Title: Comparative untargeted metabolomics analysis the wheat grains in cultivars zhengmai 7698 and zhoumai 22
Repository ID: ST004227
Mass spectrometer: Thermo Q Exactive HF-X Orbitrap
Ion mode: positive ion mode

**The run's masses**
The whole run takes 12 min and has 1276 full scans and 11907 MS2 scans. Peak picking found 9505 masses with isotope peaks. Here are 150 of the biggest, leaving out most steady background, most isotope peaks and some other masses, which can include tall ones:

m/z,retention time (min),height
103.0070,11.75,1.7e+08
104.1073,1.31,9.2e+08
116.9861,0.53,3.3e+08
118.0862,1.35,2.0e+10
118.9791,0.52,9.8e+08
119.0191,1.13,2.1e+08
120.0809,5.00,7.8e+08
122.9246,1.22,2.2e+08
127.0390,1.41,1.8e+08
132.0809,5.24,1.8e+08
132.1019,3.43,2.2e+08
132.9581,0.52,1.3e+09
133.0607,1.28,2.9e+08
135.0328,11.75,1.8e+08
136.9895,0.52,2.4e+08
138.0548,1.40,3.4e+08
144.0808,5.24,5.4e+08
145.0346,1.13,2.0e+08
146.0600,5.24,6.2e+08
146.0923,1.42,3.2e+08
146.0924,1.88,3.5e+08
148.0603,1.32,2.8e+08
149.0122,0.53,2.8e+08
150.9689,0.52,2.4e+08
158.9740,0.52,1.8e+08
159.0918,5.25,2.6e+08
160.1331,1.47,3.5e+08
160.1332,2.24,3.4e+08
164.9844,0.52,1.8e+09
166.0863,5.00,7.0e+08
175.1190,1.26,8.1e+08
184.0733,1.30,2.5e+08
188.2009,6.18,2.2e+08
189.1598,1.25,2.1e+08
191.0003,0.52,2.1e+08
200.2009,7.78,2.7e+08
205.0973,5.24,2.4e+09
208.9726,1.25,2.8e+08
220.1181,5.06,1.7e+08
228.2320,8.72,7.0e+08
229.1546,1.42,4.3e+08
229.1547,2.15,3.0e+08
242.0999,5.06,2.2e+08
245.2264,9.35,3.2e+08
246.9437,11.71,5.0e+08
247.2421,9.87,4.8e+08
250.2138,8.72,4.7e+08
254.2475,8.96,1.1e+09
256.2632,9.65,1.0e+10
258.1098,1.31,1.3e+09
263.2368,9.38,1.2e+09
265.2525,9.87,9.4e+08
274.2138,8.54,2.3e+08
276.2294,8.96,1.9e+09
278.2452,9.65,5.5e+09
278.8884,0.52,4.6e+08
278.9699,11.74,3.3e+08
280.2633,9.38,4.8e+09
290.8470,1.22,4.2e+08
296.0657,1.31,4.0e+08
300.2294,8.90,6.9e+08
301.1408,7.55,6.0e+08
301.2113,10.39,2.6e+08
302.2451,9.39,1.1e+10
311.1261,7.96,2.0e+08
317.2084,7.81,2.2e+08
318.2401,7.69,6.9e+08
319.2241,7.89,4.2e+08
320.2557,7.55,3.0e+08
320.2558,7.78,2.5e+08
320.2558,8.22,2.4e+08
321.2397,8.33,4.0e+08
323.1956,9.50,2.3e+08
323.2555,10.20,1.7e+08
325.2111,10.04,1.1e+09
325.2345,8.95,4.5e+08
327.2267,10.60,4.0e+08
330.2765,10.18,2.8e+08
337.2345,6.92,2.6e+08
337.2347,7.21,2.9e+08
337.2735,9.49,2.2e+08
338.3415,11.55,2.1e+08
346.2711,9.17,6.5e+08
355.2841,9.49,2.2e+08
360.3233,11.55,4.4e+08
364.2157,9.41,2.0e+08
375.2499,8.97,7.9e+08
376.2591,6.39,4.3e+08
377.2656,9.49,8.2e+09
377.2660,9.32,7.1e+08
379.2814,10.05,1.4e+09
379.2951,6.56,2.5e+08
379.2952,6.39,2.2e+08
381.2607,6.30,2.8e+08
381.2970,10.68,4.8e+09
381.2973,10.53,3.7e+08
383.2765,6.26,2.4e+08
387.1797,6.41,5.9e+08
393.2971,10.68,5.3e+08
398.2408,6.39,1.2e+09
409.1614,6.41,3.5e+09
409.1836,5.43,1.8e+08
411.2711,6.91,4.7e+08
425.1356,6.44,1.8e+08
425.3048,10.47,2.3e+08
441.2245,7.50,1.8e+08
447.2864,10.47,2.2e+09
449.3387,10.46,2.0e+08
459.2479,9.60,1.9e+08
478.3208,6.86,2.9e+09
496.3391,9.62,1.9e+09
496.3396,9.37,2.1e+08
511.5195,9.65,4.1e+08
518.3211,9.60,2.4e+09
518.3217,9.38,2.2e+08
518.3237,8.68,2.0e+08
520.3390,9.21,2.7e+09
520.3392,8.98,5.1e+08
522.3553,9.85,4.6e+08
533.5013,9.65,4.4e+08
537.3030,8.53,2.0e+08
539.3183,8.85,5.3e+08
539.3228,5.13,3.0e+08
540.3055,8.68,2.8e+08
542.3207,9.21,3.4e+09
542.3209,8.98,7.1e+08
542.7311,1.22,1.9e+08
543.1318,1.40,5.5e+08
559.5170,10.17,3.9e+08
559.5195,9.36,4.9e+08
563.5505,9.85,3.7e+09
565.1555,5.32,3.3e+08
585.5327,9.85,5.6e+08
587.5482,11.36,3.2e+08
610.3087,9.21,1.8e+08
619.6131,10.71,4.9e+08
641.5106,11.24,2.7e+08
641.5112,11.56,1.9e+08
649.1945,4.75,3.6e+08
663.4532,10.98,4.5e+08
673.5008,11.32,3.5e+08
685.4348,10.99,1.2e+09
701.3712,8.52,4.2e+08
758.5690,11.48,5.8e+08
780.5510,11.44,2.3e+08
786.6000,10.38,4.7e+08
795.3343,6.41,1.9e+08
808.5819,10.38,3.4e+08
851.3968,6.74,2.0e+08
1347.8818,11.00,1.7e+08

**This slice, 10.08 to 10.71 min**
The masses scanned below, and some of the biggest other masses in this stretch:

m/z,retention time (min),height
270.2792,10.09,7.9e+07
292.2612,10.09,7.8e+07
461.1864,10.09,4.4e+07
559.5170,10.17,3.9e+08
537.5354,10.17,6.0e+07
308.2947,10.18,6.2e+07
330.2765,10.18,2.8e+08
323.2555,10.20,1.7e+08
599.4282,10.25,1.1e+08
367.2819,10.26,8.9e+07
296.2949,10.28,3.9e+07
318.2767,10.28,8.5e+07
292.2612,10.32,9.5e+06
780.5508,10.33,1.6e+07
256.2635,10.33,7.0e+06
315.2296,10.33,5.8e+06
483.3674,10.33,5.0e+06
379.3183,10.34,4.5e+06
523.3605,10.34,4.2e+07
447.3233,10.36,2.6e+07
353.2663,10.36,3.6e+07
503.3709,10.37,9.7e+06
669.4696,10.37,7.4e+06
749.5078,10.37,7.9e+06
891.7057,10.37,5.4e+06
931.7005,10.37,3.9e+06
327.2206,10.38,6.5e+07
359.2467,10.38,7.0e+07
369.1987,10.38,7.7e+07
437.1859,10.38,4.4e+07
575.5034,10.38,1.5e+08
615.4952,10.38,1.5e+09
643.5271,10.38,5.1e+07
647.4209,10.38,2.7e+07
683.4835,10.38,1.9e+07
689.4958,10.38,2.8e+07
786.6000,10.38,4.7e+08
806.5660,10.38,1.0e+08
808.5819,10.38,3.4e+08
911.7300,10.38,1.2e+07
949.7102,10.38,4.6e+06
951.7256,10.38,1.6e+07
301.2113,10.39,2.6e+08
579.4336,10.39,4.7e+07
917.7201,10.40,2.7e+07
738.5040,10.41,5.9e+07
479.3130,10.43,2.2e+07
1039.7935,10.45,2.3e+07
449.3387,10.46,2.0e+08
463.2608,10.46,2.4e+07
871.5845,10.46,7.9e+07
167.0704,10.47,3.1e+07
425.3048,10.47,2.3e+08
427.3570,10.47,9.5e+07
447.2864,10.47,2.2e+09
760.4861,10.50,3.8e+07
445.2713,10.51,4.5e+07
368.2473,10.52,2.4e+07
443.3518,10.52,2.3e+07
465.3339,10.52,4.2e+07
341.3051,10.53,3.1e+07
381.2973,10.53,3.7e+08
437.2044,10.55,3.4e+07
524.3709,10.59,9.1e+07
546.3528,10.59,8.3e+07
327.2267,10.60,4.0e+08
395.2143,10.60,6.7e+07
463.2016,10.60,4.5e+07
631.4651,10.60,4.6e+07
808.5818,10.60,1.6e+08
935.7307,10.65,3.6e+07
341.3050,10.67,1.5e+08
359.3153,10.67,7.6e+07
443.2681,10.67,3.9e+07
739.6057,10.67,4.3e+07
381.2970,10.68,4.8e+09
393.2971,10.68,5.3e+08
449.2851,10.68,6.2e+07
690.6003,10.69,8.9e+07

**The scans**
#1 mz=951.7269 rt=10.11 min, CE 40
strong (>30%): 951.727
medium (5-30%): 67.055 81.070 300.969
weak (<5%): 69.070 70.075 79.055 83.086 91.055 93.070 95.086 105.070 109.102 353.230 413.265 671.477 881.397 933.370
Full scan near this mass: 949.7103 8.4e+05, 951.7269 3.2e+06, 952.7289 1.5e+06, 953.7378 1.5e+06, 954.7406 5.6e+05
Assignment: Ion formula probably C57H100NaO9+. Confidence 0.87.
Fragment ions: m/z 951.727 precursor; m/z 353.230 C18H34NaO5+; m/z 109.102 C8H13+; m/z 105.070 C8H9+; m/z 95.086 C7H11+; m/z 93.070 C7H9+; m/z 91.055 C7H7+; m/z 83.086 C6H11+; m/z 81.070 C6H9+; m/z 79.055 C6H7+; m/z 69.070 C5H9+; m/z 67.055 C5H7+

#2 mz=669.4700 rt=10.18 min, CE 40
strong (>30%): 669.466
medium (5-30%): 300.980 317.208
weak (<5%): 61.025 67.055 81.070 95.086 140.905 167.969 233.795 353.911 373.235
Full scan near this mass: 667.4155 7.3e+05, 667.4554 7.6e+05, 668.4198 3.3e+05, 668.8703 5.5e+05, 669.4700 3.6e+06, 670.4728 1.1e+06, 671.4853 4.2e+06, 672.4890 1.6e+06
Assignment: By mass alone: 95.086 C7H11+, 81.070 C6H9+, 67.055 C5H7+. No formula scored well. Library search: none.

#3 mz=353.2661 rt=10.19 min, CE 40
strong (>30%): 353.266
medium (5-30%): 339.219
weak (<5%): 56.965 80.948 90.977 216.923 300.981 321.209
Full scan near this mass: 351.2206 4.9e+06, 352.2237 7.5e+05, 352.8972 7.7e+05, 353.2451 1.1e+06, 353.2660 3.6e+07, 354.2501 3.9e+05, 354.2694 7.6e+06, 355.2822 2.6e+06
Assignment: Ion formula probably C19H38NaO4+. This scan alone may not settle the call.

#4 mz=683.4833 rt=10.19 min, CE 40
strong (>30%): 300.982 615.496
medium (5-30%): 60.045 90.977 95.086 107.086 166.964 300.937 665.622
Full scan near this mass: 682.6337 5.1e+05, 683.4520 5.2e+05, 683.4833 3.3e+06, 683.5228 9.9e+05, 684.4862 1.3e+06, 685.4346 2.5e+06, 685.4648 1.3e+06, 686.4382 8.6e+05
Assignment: By mass alone: 107.086 C8H11+, 95.086 C7H11+, 60.045 C2H6NO+. No formula scored well. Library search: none.

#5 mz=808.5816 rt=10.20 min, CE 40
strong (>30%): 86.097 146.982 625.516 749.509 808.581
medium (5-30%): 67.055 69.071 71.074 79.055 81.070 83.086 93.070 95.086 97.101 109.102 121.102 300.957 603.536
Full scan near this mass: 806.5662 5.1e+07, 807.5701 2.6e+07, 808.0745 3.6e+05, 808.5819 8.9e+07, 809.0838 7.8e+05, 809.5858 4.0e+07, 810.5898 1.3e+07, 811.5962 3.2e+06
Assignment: Ion formula probably C44H84NNaO8P+. Confidence 0.77.
Fragment ions: m/z 808.581 precursor; m/z 749.509 C41H75NaO8P+ (C3H9N lost); m/z 146.982 C2H5NaO4P+; m/z 121.102 C9H13+; m/z 109.102 C8H13+; m/z 97.101 C7H13+; m/z 95.086 C7H11+; m/z 93.070 C7H9+; m/z 86.097 C5H12N+; m/z 83.086 C6H11+; m/z 81.070 C6H9+; m/z 79.055 C6H7+; m/z 69.071 C5H9+; m/z 67.055 C5H7+

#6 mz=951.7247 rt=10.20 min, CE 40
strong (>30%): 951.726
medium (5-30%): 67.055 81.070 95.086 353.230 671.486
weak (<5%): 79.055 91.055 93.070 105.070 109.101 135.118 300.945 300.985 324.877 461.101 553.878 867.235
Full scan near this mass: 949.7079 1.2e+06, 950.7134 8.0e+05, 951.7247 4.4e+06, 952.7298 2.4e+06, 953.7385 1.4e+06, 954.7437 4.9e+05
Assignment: Ion formula probably C57H100NaO9+.
Fragment ions: m/z 951.726 precursor; m/z 671.486 C39H68NaO7+; m/z 353.230 C18H34NaO5+; m/z 135.118 C10H15+; m/z 109.101 C8H13+; m/z 105.070 C8H9+; m/z 95.086 C7H11+; m/z 93.070 C7H9+; m/z 91.055 C7H7+; m/z 81.070 C6H9+; m/z 79.055 C6H7+; m/z 67.055 C5H7+

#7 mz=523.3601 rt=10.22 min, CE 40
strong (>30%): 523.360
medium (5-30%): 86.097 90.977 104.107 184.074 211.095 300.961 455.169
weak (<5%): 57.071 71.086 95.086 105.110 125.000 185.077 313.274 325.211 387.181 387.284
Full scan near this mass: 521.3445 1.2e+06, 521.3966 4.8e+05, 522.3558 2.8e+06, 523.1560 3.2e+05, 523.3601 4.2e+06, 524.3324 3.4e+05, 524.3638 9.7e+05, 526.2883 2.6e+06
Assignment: By mass alone: 104.107 C5H14NO+, 95.086 C7H11+, 86.097 C5H12N+, 71.086 C5H11+, 57.071 C4H9+. No formula scored well. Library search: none.

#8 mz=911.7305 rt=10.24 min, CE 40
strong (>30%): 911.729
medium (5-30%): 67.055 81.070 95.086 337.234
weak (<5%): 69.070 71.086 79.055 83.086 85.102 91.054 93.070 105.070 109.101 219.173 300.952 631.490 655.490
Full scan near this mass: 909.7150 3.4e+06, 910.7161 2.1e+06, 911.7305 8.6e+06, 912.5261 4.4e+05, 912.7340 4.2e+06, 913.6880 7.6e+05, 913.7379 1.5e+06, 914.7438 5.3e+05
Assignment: Ion formula probably C55H100NaO8+.
Fragment ions: m/z 911.729 precursor; m/z 655.490 C39H68NaO6+; m/z 631.490 C37H68NaO6+; m/z 337.234 C18H34NaO4+; m/z 219.173 C13H24NaO+; m/z 109.101 C8H13+; m/z 105.070 C8H9+; m/z 95.086 C7H11+; m/z 93.070 C7H9+; m/z 91.054 C7H7+; m/z 85.102 C6H13+; m/z 83.086 C6H11+; m/z 81.070 C6H9+; m/z 79.055 C6H7+; m/z 71.086 C5H11+; m/z 69.070 C5H9+; m/z 67.055 C5H7+

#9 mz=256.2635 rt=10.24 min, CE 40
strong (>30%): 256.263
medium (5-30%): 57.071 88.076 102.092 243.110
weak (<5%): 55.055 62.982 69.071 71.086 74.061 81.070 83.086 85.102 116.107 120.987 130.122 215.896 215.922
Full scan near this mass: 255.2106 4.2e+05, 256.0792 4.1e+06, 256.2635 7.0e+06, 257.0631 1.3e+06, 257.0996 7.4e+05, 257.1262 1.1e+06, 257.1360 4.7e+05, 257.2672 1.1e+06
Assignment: [M+H]+ of C16H33NO; probably Palmitamide, CCCCCCCCCCCCCCCC(N)=O or a near isomer. Confidence 0.86. Likely class: Fatty Acyls.
Fragment ions: m/z 256.263 precursor; m/z 116.107 C6H14NO+; m/z 102.092 C5H12NO+; m/z 88.076 C4H10NO+; m/z 85.102 C6H13+; m/z 83.086 C6H11+; m/z 81.070 C6H9+; m/z 74.061 C3H8NO+; m/z 71.086 C5H11+; m/z 69.071 C5H9+; m/z 57.071 C4H9+; m/z 55.055 C4H7+

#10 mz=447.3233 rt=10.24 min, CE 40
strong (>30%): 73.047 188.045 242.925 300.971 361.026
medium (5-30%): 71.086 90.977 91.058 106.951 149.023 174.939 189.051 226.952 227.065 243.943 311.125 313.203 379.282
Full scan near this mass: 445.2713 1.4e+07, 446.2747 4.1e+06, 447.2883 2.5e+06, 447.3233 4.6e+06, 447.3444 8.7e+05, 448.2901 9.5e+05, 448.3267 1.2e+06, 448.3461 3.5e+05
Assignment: By mass alone: 71.086 C5H11+. No formula scored well. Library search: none.

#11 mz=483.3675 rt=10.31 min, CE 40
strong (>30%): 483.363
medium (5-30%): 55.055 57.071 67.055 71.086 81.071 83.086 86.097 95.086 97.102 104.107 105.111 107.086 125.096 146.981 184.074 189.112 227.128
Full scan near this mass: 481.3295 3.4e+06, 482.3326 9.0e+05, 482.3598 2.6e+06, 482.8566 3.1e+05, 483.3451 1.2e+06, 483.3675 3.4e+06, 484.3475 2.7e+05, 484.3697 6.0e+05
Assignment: By mass alone: 125.096 C8H13O+, 107.086 C8H11+, 104.107 C5H14NO+, 97.102 C7H13+, 95.086 C7H11+, 86.097 C5H12N+, 83.086 C6H11+, 81.071 C6H9+, 71.086 C5H11+, 67.055 C5H7+, 57.071 C4H9+, 55.055 C4H7+. No formula scored well. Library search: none.

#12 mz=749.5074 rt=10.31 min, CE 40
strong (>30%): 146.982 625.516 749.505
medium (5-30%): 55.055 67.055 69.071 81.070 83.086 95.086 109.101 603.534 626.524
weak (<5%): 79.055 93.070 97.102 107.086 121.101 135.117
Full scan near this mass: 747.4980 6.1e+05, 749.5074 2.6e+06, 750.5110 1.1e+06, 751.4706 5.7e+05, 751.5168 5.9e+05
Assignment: Appears at about the same time as scan 5, whose fragments include this mass, so it may be a piece broken off in the ion source. Without that clue: By mass alone: 109.101 C8H13+, 95.086 C7H11+, 83.086 C6H11+, 81.070 C6H9+, 69.071 C5H9+, 67.055 C5H7+, 55.055 C4H7+. Formula candidates: C41H75NaO8P+ 0.14. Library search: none.

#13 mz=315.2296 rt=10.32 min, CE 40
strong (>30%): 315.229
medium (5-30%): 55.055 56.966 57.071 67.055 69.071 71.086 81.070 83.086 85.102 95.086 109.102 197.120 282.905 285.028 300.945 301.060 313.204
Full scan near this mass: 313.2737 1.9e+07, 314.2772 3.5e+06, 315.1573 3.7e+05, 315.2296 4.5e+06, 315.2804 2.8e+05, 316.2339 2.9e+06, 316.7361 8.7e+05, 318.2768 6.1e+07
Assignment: By mass alone: 109.102 C8H13+, 95.086 C7H11+, 85.102 C6H13+, 83.086 C6H11+, 81.070 C6H9+, 71.086 C5H11+, 69.071 C5H9+, 67.055 C5H7+, 57.071 C4H9+, 55.055 C4H7+. No formula scored well. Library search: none.

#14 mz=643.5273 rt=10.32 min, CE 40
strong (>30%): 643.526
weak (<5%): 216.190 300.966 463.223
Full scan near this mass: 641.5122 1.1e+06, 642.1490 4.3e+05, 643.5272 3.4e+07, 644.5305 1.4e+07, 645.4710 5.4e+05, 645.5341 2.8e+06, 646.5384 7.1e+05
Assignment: Ion formula probably C39H72NaO5+. This scan alone may not settle the call.

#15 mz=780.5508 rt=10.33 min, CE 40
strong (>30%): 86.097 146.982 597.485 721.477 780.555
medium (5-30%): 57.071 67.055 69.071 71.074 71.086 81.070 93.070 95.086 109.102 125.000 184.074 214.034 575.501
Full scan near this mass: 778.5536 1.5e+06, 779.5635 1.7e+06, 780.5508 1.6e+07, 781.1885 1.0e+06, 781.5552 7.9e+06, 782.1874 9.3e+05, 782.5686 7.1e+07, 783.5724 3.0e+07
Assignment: C42H80NNaO8P+; most likely C42H80NO8P as [M+Na]+. No structure assigned. Confidence 0.90. Likely class: Glycerophospholipids.
Fragment ions: m/z 780.555 precursor; m/z 721.477 C39H71NaO8P+ (C3H9N lost); m/z 575.501 C35H68NaO4+; m/z 146.982 C2H5NaO4P+; m/z 109.102 C8H13+; m/z 95.086 C7H11+; m/z 93.070 C7H9+; m/z 86.097 C5H12N+; m/z 81.070 C6H9+; m/z 71.086 C5H11+; m/z 69.071 C5H9+; m/z 67.055 C5H7+; m/z 57.071 C4H9+

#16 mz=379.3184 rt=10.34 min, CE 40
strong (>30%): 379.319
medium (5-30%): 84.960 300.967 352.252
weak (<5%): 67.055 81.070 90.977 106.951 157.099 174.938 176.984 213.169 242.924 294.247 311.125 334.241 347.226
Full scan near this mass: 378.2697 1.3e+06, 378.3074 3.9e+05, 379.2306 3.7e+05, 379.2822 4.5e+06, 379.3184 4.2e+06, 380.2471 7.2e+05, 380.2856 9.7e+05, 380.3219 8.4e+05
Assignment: By mass alone: 81.070 C6H9+, 67.055 C5H7+. No formula scored well. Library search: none. The spectrum may be mixed.

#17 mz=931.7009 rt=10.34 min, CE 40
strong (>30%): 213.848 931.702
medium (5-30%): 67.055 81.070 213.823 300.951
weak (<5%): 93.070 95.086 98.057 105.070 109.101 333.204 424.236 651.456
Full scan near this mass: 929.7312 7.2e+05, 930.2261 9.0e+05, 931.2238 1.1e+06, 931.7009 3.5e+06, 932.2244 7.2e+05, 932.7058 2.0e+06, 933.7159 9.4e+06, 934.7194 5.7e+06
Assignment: By mass alone: 109.101 C8H13+, 105.070 C8H9+, 95.086 C7H11+, 93.070 C7H9+, 81.070 C6H9+, 67.055 C5H7+. No formula scored well. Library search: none.

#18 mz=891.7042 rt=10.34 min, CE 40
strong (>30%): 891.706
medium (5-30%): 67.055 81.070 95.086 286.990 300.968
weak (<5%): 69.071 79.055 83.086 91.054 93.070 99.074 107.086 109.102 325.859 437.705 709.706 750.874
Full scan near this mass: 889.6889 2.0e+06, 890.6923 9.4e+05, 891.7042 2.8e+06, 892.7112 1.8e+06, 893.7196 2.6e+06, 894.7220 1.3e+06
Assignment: Ion formula probably C55H96NaO7+. This scan alone may not settle the call. Confidence 0.76.
Fragment ions: m/z 891.706 precursor; m/z 109.102 C8H13+; m/z 107.086 C8H11+; m/z 95.086 C7H11+; m/z 93.070 C7H9+; m/z 91.054 C7H7+; m/z 83.086 C6H11+; m/z 81.070 C6H9+; m/z 79.055 C6H7+; m/z 69.071 C5H9+; m/z 67.055 C5H7+

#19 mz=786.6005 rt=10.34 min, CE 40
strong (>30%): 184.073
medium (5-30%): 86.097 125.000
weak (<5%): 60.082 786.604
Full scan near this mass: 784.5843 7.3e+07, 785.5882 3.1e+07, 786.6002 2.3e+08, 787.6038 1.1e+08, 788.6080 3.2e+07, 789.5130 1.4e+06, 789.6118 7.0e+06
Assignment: Fragments are those of a phosphatidylcholine. Mass fits PC 36:2, C44H84NO8P, as [M+H]+.
Fragment ions: m/z 786.604 precursor; m/z 184.073 C5H15NO4P+; m/z 125.000 C2H6O4P+; m/z 86.097 C5H12N+

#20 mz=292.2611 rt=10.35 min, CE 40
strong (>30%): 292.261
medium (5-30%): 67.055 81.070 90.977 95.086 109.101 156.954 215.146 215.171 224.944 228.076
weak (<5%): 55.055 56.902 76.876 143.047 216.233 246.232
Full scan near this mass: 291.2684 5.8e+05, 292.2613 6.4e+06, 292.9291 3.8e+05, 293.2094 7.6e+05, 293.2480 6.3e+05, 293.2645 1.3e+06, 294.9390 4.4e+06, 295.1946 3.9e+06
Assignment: Ion formula probably C17H35NNaO+. Another ion of the same compound would help confirm this.

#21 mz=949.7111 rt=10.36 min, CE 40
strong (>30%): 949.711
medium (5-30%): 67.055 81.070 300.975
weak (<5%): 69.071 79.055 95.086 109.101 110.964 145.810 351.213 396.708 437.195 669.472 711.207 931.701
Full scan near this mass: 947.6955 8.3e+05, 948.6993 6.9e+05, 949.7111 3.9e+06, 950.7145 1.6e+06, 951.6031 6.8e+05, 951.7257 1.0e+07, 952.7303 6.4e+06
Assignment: Ion formula probably C52H102O12P+. Confidence 0.51.
Fragment ions: m/z 949.711 precursor; m/z 931.701 C52H100O11P+ (H2O lost); m/z 669.472 C34H70O10P+; m/z 351.213 C27H27+; m/z 109.101 C8H13+; m/z 95.086 C7H11+; m/z 81.070 C6H9+; m/z 79.055 C6H7+; m/z 69.071 C5H9+; m/z 67.055 C5H7+

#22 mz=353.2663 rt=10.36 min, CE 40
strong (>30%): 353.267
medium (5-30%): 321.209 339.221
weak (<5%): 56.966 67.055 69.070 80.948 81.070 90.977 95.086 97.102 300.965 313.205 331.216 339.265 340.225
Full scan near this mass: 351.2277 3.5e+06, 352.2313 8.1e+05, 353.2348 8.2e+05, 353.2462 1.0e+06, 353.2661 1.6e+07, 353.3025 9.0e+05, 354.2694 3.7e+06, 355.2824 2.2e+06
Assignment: Ion formula probably C19H38NaO4+. This scan alone may not settle the call.

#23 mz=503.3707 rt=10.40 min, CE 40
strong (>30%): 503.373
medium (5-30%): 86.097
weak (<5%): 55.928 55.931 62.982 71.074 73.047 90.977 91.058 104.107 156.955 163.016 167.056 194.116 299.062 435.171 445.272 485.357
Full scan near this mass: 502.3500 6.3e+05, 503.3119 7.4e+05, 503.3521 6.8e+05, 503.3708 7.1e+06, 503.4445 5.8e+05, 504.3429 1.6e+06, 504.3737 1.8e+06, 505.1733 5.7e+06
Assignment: By mass alone: 104.107 C5H14NO+, 86.097 C5H12N+. No formula scored well. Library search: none.

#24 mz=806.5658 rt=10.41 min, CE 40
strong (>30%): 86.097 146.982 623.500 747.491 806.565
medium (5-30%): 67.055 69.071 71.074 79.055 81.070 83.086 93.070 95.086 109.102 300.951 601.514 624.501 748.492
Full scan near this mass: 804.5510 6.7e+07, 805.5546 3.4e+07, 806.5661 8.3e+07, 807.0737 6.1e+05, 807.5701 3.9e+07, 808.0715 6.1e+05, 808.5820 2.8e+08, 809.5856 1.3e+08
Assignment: C44H82NNaO8P+; most likely C44H82NO8P as [M+Na]+. No structure assigned. Confidence 0.83.
Fragment ions: m/z 806.565 precursor; m/z 146.982 C2H5NaO4P+; m/z 109.102 C8H13+; m/z 95.086 C7H11+; m/z 93.070 C7H9+; m/z 86.097 C5H12N+; m/z 83.086 C6H11+; m/z 81.070 C6H9+; m/z 79.055 C6H7+; m/z 69.071 C5H9+; m/z 67.055 C5H7+

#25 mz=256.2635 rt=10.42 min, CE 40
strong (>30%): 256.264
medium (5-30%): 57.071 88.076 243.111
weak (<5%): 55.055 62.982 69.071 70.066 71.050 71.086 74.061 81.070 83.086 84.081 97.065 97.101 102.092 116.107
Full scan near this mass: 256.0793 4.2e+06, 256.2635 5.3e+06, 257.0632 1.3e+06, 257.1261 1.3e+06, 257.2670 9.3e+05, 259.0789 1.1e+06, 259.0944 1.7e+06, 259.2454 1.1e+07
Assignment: [M+H]+ of C16H33NO; probably Palmitamide, CCCCCCCCCCCCCCCC(N)=O or a near isomer. Confidence 0.84. Likely class: Fatty Acyls.
Fragment ions: m/z 256.264 precursor; m/z 116.107 C6H14NO+; m/z 102.092 C5H12NO+; m/z 97.101 C7H13+; m/z 97.065 C6H9O+; m/z 88.076 C4H10NO+; m/z 84.081 C5H10N+; m/z 83.086 C6H11+; m/z 81.070 C6H9+; m/z 74.061 C3H8NO+; m/z 71.086 C5H11+; m/z 71.050 C4H7O+; m/z 70.066 C4H8N+; m/z 69.071 C5H9+; m/z 57.071 C4H9+; m/z 55.055 C4H7+

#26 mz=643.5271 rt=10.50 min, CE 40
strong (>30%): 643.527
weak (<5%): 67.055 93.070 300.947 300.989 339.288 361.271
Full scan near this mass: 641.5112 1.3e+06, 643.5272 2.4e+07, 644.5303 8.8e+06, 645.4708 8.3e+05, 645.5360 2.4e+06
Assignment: Ion formula probably C39H72NaO5+.

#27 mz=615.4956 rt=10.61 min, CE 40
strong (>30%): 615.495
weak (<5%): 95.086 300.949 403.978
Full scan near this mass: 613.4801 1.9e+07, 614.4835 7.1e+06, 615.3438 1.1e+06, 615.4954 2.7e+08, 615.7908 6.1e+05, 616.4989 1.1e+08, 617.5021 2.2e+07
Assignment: The ion is C37H68NaO5+. This scan alone may not settle the call.

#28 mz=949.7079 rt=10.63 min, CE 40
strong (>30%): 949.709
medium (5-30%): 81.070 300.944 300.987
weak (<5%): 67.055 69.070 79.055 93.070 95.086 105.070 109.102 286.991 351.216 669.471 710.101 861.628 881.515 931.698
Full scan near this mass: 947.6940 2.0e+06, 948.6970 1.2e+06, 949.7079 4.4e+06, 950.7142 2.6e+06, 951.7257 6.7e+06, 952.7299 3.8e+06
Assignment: Neutral losses: H2O to 931.698. By mass alone: 109.102 C8H13+, 105.070 C8H9+, 95.086 C7H11+, 93.070 C7H9+, 81.070 C6H9+, 79.055 C6H7+, 69.070 C5H9+, 67.055 C5H7+. No formula scored well. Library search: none.

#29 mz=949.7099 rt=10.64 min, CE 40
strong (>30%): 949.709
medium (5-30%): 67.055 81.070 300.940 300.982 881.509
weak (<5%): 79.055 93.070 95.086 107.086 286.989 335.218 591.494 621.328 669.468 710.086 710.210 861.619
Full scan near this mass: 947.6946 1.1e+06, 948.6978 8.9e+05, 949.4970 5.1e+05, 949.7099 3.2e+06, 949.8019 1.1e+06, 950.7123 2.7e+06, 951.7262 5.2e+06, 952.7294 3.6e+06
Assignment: By mass alone: 107.086 C8H11+, 95.086 C7H11+, 93.070 C7H9+, 81.070 C6H9+, 79.055 C6H7+, 67.055 C5H7+. No formula scored well. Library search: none.

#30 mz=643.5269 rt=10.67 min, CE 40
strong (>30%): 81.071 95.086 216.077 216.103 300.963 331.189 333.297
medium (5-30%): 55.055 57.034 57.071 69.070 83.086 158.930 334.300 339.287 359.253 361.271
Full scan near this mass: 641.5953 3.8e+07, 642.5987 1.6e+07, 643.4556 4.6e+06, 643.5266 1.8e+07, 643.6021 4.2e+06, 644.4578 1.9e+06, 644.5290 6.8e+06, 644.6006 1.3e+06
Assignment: C39H72NaO5+; most likely C39H72O5 as [M+Na]+. No structure assigned. This scan alone may not settle the call. Confidence 0.84.
Fragment ions: m/z 361.271 C21H38NaO3+; m/z 339.287 C19H40NaO3+; m/z 331.189 C18H28NaO4+; m/z 95.086 C7H11+; m/z 83.086 C6H11+; m/z 81.071 C6H9+; m/z 69.070 C5H9+; m/z 57.071 C4H9+; m/z 57.034 C3H5O+; m/z 55.055 C4H7+

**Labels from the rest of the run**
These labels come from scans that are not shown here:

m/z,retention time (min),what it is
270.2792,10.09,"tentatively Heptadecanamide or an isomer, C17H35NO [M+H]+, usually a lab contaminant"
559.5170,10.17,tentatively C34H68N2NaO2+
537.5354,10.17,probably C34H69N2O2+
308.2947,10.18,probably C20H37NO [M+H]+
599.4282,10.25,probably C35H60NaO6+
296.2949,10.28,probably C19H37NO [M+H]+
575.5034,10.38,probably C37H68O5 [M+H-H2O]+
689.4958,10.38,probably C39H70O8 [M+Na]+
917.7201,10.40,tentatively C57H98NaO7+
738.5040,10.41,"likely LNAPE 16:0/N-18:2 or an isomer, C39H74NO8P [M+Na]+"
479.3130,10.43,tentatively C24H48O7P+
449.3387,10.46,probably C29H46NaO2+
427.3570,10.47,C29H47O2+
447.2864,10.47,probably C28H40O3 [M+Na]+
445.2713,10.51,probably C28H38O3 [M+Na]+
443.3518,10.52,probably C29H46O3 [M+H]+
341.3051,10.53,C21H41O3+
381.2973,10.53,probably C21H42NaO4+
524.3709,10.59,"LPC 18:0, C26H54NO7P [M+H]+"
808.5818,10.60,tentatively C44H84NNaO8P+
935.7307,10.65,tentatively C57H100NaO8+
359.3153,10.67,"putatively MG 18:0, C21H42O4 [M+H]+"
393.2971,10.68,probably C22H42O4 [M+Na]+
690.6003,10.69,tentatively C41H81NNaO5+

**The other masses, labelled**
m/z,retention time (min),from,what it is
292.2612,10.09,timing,"probably [M+Na]+ of the molecule that gives 270.2792 (tentatively Heptadecanamide or an isomer), usually a lab contaminant"
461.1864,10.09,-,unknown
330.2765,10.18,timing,probably [M+Na]+ of the molecule that gives 308.2947 (C20H37NO)
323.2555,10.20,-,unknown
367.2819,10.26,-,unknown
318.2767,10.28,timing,probably [M+Na]+ of the molecule that gives 296.2949 (C19H37NO)
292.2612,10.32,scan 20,tentatively C17H35NNaO+
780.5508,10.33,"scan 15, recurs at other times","probably C42H80NO8P [M+Na]+ (perhaps background, or a peak's tail)"
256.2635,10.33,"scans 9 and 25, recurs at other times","likely Palmitamide or an isomer, C16H33NO [M+H]+, usually a lab contaminant (perhaps background, or a peak's tail)"
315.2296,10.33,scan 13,unknown
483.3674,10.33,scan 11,unknown
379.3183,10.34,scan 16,unknown
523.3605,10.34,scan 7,unknown
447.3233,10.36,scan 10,unknown
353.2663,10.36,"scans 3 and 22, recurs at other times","tentatively C19H38NaO4+ (perhaps background, or a peak's tail)"
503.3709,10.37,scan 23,unknown
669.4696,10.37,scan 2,unknown
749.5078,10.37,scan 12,unknown
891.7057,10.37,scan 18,tentatively C55H96NaO7+
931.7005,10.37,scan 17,unknown
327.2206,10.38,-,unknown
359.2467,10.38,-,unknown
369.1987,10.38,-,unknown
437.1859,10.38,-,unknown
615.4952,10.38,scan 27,probably C37H68NaO5+
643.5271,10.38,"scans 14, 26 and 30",probably C39H72O5 [M+Na]+
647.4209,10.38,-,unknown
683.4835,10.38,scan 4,unknown
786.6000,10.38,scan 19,"PC 36:2, C44H84NO8P [M+H]+"
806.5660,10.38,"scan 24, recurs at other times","probably C44H82NO8P [M+Na]+ (perhaps background, or a peak's tail)"
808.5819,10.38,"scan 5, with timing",probably [M+Na]+ of the molecule that gives 786.6000 (PC 36:2)
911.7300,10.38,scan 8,tentatively C55H100NaO8+
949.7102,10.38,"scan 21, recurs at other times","tentatively C52H102O12P+ (perhaps background, or a peak's tail)"
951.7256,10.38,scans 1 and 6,tentatively C57H100NaO9+
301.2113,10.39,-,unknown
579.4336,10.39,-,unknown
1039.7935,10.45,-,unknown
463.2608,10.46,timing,probably [M+K]+ of the molecule that gives 447.2864 (C28H40O3)
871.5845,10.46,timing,probably [2M+Na]+ of the molecule that gives 447.2864 (C28H40O3)
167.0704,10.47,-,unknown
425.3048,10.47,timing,probably [M+H]+ of the molecule that gives 447.2864 (C28H40O3)
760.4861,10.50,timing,probably [M+2Na-H]+ of the molecule that gives 738.5040 (likely LNAPE 16:0/N-18:2 or an isomer)
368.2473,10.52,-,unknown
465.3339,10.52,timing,probably [M+Na]+ of the molecule that gives 443.3518 (C29H46O3)
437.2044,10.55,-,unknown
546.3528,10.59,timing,probably [M+Na]+ of the molecule that gives 524.3709 (LPC 18:0)
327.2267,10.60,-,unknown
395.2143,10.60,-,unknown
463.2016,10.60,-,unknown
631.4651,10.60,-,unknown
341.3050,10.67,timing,probably [M+H-H2O]+ of the molecule that gives 359.3153 (putatively MG 18:0)
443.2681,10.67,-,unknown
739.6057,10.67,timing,probably [2M+Na]+ of the molecule that gives 359.3153 (putatively MG 18:0)
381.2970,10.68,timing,probably [M+Na]+ of the molecule that gives 359.3153 (putatively MG 18:0)
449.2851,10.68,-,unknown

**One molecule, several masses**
- At 10.09 min, 2 masses probably come from one molecule, tentatively Heptadecanamide or an isomer (C17H35NO), usually a lab contaminant: 270.2792 [M+H]+ and 292.2612 [M+Na]+.
- At 10.18 min, 2 masses probably come from one molecule, C20H37NO: 308.2947 [M+H]+ and 330.2765 [M+Na]+.
- At 10.28 min, 2 masses probably come from one molecule, C19H37NO: 296.2949 [M+H]+ and 318.2767 [M+Na]+.
- At 10.38 min, 2 masses probably come from one molecule, PC 36:2 (C44H84NO8P): 786.6000 [M+H]+ and 808.5819 [M+Na]+.
- At 10.41 min, 2 masses probably come from one molecule, likely LNAPE 16:0/N-18:2 or an isomer (C39H74NO8P): 738.5040 [M+Na]+ and 760.4861 [M+2Na-H]+.
- At 10.47 min, 4 masses probably come from one molecule, C28H40O3: 447.2864 [M+Na]+, 425.3048 [M+H]+, 463.2608 [M+K]+ and 871.5845 [2M+Na]+.
- At 10.52 min, 2 masses probably come from one molecule, C29H46O3: 443.3518 [M+H]+ and 465.3339 [M+Na]+.
- At 10.59 min, 2 masses probably come from one molecule, LPC 18:0 (C26H54NO7P): 524.3709 [M+H]+ and 546.3528 [M+Na]+.
- At 10.67 min, 4 masses probably come from one molecule, putatively MG 18:0 (C21H42O4): 359.3153 [M+H]+, 381.2970 [M+Na]+, 341.3050 [M+H-H2O]+ and 739.6057 [2M+Na]+.